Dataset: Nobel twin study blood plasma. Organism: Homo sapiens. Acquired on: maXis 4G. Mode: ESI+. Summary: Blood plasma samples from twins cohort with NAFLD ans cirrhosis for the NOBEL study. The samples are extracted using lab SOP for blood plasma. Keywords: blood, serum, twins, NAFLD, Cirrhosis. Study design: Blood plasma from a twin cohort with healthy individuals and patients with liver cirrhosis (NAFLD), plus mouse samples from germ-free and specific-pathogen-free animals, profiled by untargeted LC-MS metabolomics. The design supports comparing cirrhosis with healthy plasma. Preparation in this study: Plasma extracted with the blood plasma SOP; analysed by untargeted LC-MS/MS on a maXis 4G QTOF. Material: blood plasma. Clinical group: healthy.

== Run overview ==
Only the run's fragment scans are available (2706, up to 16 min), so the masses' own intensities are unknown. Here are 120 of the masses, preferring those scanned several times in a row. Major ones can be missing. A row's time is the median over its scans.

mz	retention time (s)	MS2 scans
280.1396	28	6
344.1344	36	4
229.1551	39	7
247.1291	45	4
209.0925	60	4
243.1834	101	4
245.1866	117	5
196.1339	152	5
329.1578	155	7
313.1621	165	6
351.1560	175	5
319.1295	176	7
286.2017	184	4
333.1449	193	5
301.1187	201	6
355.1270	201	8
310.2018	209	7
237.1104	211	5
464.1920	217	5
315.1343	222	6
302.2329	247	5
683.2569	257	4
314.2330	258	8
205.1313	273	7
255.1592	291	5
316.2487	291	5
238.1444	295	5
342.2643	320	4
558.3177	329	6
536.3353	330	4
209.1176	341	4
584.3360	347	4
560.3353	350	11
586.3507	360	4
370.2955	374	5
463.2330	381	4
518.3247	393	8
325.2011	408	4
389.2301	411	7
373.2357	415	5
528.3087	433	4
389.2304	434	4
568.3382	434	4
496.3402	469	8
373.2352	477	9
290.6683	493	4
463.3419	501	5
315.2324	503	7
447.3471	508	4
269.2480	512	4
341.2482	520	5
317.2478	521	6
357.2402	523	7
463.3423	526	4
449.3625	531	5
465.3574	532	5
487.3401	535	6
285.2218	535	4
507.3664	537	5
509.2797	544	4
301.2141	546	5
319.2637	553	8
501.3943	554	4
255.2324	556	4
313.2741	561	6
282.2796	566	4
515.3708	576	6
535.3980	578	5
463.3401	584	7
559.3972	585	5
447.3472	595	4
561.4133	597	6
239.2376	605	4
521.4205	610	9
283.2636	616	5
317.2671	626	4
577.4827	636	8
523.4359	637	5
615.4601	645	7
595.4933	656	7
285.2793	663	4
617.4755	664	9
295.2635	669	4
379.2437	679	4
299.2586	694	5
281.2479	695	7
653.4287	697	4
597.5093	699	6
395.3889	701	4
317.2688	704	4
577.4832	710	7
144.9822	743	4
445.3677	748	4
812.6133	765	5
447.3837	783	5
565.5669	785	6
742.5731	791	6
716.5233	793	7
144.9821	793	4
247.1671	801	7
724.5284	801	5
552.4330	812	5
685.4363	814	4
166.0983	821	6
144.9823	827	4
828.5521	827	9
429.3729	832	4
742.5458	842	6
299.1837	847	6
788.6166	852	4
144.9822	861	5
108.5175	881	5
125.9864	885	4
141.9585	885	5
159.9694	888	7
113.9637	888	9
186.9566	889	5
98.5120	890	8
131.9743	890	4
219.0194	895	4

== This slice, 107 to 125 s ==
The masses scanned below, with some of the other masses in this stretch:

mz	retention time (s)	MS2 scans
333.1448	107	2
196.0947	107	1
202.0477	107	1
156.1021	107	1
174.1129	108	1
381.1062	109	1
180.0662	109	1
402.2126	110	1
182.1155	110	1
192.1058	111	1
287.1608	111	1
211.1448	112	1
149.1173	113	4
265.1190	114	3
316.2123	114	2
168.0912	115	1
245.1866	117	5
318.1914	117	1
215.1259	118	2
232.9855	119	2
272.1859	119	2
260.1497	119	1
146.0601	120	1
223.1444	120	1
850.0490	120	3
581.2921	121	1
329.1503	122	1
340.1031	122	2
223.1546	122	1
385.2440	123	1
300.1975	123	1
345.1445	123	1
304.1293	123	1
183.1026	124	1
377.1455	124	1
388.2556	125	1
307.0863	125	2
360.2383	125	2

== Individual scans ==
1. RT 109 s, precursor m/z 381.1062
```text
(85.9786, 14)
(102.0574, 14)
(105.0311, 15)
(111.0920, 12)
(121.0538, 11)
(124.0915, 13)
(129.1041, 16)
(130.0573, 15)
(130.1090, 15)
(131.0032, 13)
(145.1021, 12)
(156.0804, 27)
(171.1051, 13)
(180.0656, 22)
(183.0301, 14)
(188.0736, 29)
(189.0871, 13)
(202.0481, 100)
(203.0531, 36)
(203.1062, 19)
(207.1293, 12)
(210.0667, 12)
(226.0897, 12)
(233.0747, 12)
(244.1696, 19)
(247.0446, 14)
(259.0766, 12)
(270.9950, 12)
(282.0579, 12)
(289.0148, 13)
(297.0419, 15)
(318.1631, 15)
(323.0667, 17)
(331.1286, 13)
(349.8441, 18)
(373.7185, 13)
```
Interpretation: Ion formula probably C18H18N2NaO6+.

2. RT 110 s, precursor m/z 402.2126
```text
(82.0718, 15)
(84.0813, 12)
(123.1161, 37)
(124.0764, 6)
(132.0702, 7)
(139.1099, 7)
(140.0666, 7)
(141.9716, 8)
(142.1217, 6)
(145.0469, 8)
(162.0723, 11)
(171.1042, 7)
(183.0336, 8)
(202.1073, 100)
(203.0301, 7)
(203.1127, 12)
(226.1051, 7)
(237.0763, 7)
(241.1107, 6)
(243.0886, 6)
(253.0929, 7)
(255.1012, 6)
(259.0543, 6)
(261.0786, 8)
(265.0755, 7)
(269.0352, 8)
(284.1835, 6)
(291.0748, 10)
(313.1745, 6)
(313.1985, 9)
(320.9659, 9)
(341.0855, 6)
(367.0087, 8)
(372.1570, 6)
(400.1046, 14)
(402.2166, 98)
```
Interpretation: Fragments with one fitting formula: 124.0764 C7H10NO+, 84.0813 C5H10N+. No formula scored well. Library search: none.

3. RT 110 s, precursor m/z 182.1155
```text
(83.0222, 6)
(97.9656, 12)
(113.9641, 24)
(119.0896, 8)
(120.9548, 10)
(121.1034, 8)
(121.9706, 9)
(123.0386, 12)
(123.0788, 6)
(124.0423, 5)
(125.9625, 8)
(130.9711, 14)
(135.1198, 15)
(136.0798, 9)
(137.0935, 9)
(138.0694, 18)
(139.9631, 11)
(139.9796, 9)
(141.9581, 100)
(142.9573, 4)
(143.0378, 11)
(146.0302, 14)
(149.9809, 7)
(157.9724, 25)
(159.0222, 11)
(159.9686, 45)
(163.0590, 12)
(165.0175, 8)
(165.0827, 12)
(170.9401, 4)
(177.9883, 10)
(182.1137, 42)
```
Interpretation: Ion formula probably C8H17NNaO2+. Another ion of the same compound would help confirm this. Much of the strong signal is not assigned to this ion.

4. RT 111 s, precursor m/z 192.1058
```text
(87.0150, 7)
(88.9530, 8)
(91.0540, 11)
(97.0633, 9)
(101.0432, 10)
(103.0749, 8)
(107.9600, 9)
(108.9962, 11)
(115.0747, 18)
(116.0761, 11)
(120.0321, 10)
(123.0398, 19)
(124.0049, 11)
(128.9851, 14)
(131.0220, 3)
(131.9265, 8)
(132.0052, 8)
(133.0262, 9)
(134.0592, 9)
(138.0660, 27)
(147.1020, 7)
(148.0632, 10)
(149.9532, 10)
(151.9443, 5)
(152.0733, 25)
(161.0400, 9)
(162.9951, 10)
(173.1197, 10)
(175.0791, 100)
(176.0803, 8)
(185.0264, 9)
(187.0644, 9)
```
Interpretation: Ion formula probably C8H18NO2S+.
Assigned peaks:
  91.0540: C7H7+
  103.0749: C5H11O2+
  115.0747: C6H11O2+
  152.0733: C5H14NO2S+
  175.0791: C8H15O2S+

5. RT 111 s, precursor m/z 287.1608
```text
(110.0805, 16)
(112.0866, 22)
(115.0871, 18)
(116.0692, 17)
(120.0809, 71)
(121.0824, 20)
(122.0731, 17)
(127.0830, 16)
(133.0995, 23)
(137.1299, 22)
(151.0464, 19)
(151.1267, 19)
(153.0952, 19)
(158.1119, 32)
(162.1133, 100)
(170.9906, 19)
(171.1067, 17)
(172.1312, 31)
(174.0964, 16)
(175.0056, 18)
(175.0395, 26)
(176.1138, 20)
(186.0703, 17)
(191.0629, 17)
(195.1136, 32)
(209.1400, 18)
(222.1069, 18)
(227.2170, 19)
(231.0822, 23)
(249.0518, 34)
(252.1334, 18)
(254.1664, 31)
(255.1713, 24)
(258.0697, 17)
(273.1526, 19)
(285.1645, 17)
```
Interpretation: Fragments with one fitting formula: 162.1133 C7H16NO3+, 120.0809 C8H10N+, 115.0871 C5H11N2O+, 112.0866 C5H10N3+. Often a marker: 120.0809 (phenylalanine immonium); isomers are possible. No formula scored well. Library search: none.

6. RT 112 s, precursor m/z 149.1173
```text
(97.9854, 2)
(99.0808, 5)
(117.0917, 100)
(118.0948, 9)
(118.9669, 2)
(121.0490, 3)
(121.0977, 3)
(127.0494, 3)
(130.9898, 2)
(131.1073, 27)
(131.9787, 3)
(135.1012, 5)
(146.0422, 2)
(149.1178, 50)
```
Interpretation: Likely formula C7H16O3 ([M+H]+, ion C7H17O3+). This scan alone may not settle the call.
Assigned peaks:
  99.0808: C6H11O+
  117.0917: C6H13O2+
  131.1073: C7H15O2+
  135.1012: C6H15O3+
  149.1178: precursor
Chance of each structure for C7H16O3 [M+H]+:
  13% 1-ethoxy-2-(2-methoxyethoxy)ethane, CCOCCOCCOC
  4% 4,5-dimethoxypentan-1-ol, COCC(CCCO)OC
  83% not listed

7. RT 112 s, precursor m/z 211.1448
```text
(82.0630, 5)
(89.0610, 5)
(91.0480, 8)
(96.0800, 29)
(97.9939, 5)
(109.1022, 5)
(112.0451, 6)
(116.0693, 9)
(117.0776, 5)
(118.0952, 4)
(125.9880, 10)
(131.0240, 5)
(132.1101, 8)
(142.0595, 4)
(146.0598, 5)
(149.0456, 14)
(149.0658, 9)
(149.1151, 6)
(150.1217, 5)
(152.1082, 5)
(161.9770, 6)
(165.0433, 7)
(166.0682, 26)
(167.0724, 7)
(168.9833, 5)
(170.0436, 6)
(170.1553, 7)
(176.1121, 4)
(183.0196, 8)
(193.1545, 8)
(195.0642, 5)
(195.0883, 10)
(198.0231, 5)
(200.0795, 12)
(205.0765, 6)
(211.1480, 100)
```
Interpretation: No formula scored well. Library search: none.

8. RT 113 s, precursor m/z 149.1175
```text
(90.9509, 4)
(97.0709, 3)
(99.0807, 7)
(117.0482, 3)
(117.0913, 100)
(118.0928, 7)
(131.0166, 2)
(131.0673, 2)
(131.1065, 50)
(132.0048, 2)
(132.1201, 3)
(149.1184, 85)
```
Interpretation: Likely formula C7H16O3 ([M+H]+, ion C7H17O3+).
Assigned peaks:
  99.0807: C6H11O+
  117.0913: C6H13O2+
  131.1065: C7H15O2+
  149.1184: precursor

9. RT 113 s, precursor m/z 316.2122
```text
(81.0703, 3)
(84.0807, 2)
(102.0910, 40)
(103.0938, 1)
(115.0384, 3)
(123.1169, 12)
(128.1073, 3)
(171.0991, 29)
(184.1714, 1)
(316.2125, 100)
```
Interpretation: Likely formula C16H29NO5 ([M+H]+, ion C16H30NO5+).
Assigned peaks:
  81.0703: C6H9+
  84.0807: C5H10N+
  102.0910: C5H12NO+
  115.0384: C5H7O3+
  123.1169: C9H15+
  128.1073: C7H14NO+
  316.2125: precursor
Chance of each structure for C16H29NO5 [M+H]+:
  6% COC(=O)CCC(=O)OCCN1C(C)(C)CC(O)CC1(C)C
  3% CC1(C)CC(OC(=O)CCCC(=O)O)CC(C)(C)N1CCO (in silico)
  3% COC(=O)CCC(=O)OC1CC(C)(C)N(CCO)C(C)(C)C1 (in silico)
  88% not listed

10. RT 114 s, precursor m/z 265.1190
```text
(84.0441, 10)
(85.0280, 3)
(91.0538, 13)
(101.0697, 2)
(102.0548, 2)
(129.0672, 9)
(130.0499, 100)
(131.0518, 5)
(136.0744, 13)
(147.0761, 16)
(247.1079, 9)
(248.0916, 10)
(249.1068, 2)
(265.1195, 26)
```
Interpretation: Putatively Phenylacetylglutamine (C13H16N2O4, [M+H]+): N=C(O)CCC(N=C(O)Cc1ccccc1)C(=O)O Stereochemistry is not determined. Compound class: Carboxylic acids and derivatives.
Assigned peaks:
  84.0441: C4H6NO+
  91.0538: C7H7+ benzyl/tropylium
  102.0548: C4H8NO2+
  130.0499: C5H8NO3+ (*C(CCC(=N)O)C(=O)O)
  147.0761: C5H11N2O3+
  247.1079: C13H15N2O3+
  248.0916: C13H14NO4+
  265.1195: precursor

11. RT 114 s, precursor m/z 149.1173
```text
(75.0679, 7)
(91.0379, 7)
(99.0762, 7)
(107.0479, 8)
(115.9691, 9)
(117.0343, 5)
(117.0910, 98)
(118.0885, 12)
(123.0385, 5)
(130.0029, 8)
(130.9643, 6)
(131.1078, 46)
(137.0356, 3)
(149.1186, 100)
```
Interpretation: Likely formula C7H16O3 ([M+H]+, ion C7H17O3+). This scan alone may not settle the call.
Assigned peaks:
  117.0910: C6H13O2+
  149.1186: precursor

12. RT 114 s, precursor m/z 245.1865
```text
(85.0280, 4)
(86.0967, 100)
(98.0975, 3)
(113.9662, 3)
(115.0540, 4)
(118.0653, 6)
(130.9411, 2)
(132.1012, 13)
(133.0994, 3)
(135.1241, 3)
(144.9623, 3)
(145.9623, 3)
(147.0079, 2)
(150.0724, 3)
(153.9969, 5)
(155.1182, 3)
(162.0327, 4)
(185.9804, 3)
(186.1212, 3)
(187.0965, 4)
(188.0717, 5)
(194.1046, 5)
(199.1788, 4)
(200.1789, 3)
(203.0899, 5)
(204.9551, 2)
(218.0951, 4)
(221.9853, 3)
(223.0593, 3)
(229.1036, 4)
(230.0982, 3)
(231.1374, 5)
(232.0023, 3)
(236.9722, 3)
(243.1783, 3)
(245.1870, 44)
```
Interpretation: Likely formula C12H24N2O3 ([M+H]+, ion C12H25N2O3+). Class: Carboxylic acids and derivatives.
Assigned peaks:
  86.0967: C5H12N+
  118.0653: C8H8N+
  132.1012: C6H14NO2+
  245.1870: precursor

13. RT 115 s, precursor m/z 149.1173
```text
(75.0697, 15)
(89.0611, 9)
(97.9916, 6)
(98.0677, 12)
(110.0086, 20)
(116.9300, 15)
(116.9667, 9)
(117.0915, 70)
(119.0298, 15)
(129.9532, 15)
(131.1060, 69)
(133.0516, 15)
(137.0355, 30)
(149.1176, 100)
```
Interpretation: Likely formula C7H16O3 ([M+H]+, ion C7H17O3+).

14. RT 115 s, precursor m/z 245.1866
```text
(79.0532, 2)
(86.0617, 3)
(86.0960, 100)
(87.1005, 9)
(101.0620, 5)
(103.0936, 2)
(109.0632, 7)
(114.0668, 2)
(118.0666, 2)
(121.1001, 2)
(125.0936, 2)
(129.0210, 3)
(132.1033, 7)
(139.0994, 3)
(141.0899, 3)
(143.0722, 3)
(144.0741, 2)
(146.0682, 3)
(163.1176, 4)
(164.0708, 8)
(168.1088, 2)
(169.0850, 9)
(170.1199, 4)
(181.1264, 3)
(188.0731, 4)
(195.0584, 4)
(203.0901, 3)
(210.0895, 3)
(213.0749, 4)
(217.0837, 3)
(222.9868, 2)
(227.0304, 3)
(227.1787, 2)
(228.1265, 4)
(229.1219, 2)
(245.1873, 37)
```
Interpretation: Tentatively Leucylleucine, CC(C)CC(N)C(=O)NC(CC(C)C)C(=O)O or a related isomer (C12H24N2O3, [M+H]+). Class: Carboxylic acids and derivatives.
Assigned peaks:
  86.0960: C5H12N+
  245.1873: precursor
Chance of each structure for C12H24N2O3 [M+H]+:
  26% Leucylleucine, CC(C)CC(N)C(=O)NC(CC(C)C)C(=O)O
  6% H-Leu-Ile-OH, CCC(C)C(NC(=O)C(N)CC(C)C)C(=O)O
  6% 2-[[(2S)-2-amino-4-methylpentanoyl]amino]hexanoic acid, CCCCC(NC(=O)C(N)CC(C)C)C(=O)O
  62% not listed

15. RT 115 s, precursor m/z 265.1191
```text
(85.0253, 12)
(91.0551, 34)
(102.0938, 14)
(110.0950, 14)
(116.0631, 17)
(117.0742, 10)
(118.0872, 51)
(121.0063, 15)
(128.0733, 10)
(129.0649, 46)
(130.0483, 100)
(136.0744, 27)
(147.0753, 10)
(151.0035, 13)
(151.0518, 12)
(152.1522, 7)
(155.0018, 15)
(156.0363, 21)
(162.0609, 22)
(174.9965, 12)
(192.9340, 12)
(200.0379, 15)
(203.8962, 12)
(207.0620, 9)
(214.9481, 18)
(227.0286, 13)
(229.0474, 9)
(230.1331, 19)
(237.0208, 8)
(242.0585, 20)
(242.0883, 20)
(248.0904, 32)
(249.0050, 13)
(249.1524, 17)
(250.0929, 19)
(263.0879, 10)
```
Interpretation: Ion formula probably C13H17N2O4+. Much of the strong signal is not assigned to this ion.

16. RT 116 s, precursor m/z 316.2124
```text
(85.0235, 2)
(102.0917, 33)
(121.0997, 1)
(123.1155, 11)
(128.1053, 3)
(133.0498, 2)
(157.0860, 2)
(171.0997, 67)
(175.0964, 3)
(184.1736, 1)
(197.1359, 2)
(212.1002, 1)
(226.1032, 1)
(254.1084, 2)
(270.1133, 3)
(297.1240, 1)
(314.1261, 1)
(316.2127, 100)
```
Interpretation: Ion formula probably C16H30NO5+. This scan alone may not settle the call.

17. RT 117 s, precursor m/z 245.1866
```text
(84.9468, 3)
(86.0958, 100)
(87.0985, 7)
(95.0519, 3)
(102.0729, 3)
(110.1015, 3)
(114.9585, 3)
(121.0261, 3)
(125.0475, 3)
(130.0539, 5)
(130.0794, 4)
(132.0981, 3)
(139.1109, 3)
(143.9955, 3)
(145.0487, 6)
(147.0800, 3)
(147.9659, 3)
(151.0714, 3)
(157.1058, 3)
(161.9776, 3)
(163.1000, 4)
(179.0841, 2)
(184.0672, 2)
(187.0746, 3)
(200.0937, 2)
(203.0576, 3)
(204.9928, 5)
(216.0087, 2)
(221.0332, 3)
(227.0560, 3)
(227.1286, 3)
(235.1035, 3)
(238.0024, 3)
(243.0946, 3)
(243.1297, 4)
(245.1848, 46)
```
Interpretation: Tentatively Leucylleucine, CC(C)CC(N)C(=O)NC(CC(C)C)C(=O)O or a related isomer (C12H24N2O3, [M+H]+). Class: Carboxylic acids and derivatives.
Assigned peaks:
  86.0958: C5H12N+
  245.1848: precursor
Chance of each structure for C12H24N2O3 [M+H]+:
  22% Leucylleucine, CC(C)CC(N)C(=O)NC(CC(C)C)C(=O)O
  6% H-Leu-Ile-OH, CCC(C)C(NC(=O)C(N)CC(C)C)C(=O)O
  72% not listed

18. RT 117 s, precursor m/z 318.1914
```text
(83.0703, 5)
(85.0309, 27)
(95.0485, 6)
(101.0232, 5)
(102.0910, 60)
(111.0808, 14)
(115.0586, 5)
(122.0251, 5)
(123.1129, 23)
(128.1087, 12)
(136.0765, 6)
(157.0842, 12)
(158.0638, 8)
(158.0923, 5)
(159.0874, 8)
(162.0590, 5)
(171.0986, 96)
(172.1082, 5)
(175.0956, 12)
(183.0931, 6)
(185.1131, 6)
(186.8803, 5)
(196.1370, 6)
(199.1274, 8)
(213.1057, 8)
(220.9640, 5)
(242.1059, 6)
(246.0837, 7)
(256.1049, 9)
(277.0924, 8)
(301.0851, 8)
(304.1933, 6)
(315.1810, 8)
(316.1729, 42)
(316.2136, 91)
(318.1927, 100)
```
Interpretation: Ion formula probably C15H28NO6+. This scan alone may not settle the call.

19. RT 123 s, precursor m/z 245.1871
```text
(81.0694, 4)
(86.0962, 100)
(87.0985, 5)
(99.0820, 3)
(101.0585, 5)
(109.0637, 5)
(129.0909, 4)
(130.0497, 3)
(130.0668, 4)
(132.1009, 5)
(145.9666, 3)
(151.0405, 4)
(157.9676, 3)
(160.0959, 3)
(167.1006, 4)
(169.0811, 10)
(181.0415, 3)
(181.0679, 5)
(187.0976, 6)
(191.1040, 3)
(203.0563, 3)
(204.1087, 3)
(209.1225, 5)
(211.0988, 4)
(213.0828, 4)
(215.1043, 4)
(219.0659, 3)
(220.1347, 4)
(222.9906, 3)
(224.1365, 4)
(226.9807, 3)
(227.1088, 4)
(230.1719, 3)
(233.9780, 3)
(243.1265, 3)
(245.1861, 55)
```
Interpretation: Ion formula probably C12H25N2O3+. Class: Carboxylic acids and derivatives.
Assigned peaks:
  86.0962: C5H12N+
  245.1861: precursor
Chance of each structure for C12H24N2O3 [M+H]+:
  26% Leucylleucine, CC(C)CC(N)C(=O)NC(CC(C)C)C(=O)O
  3% H-Leu-Ile-OH, CCC(C)C(NC(=O)C(N)CC(C)C)C(=O)O
  71% not listed

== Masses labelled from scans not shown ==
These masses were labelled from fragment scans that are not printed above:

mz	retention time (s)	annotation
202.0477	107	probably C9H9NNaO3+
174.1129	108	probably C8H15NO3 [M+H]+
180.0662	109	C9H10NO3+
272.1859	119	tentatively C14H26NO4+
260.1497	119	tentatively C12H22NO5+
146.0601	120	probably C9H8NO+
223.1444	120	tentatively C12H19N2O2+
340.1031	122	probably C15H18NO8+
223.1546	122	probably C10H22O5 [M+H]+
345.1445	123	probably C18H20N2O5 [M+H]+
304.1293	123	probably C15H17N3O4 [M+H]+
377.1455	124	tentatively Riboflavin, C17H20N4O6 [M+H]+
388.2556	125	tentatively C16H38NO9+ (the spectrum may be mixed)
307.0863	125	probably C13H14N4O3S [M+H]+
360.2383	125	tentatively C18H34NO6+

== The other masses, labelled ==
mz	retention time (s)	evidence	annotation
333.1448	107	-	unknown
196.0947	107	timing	probably [M+Na]+ of the molecule that gives 174.1129 (C8H15NO3)
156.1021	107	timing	probably [M+H-H2O]+ of the molecule that gives 174.1129 (C8H15NO3)
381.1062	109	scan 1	tentatively C18H18N2NaO6+
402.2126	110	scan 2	unknown
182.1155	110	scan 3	tentatively C8H17NNaO2+ (the spectrum may be mixed)
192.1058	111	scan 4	tentatively C8H18NO2S+
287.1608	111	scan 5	unknown
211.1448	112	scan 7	unknown
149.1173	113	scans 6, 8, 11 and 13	probably C7H16O3 [M+H]+
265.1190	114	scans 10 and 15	putatively Phenylacetylglutamine, C13H16N2O4 [M+H]+
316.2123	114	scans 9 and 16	probably C16H29NO5 [M+H]+
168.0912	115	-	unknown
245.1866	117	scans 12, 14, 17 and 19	tentatively Leucylleucine or an isomer, C12H24N2O3 [M+H]+
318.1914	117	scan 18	tentatively C15H28NO6+
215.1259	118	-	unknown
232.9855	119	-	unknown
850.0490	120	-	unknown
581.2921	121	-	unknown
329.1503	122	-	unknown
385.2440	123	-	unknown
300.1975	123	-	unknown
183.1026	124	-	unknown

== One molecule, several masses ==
- At 108 s, 3 masses probably come from one molecule, C8H15NO3: 174.1129 [M+H]+, 196.0947 [M+Na]+ and 156.1021 [M+H-H2O]+.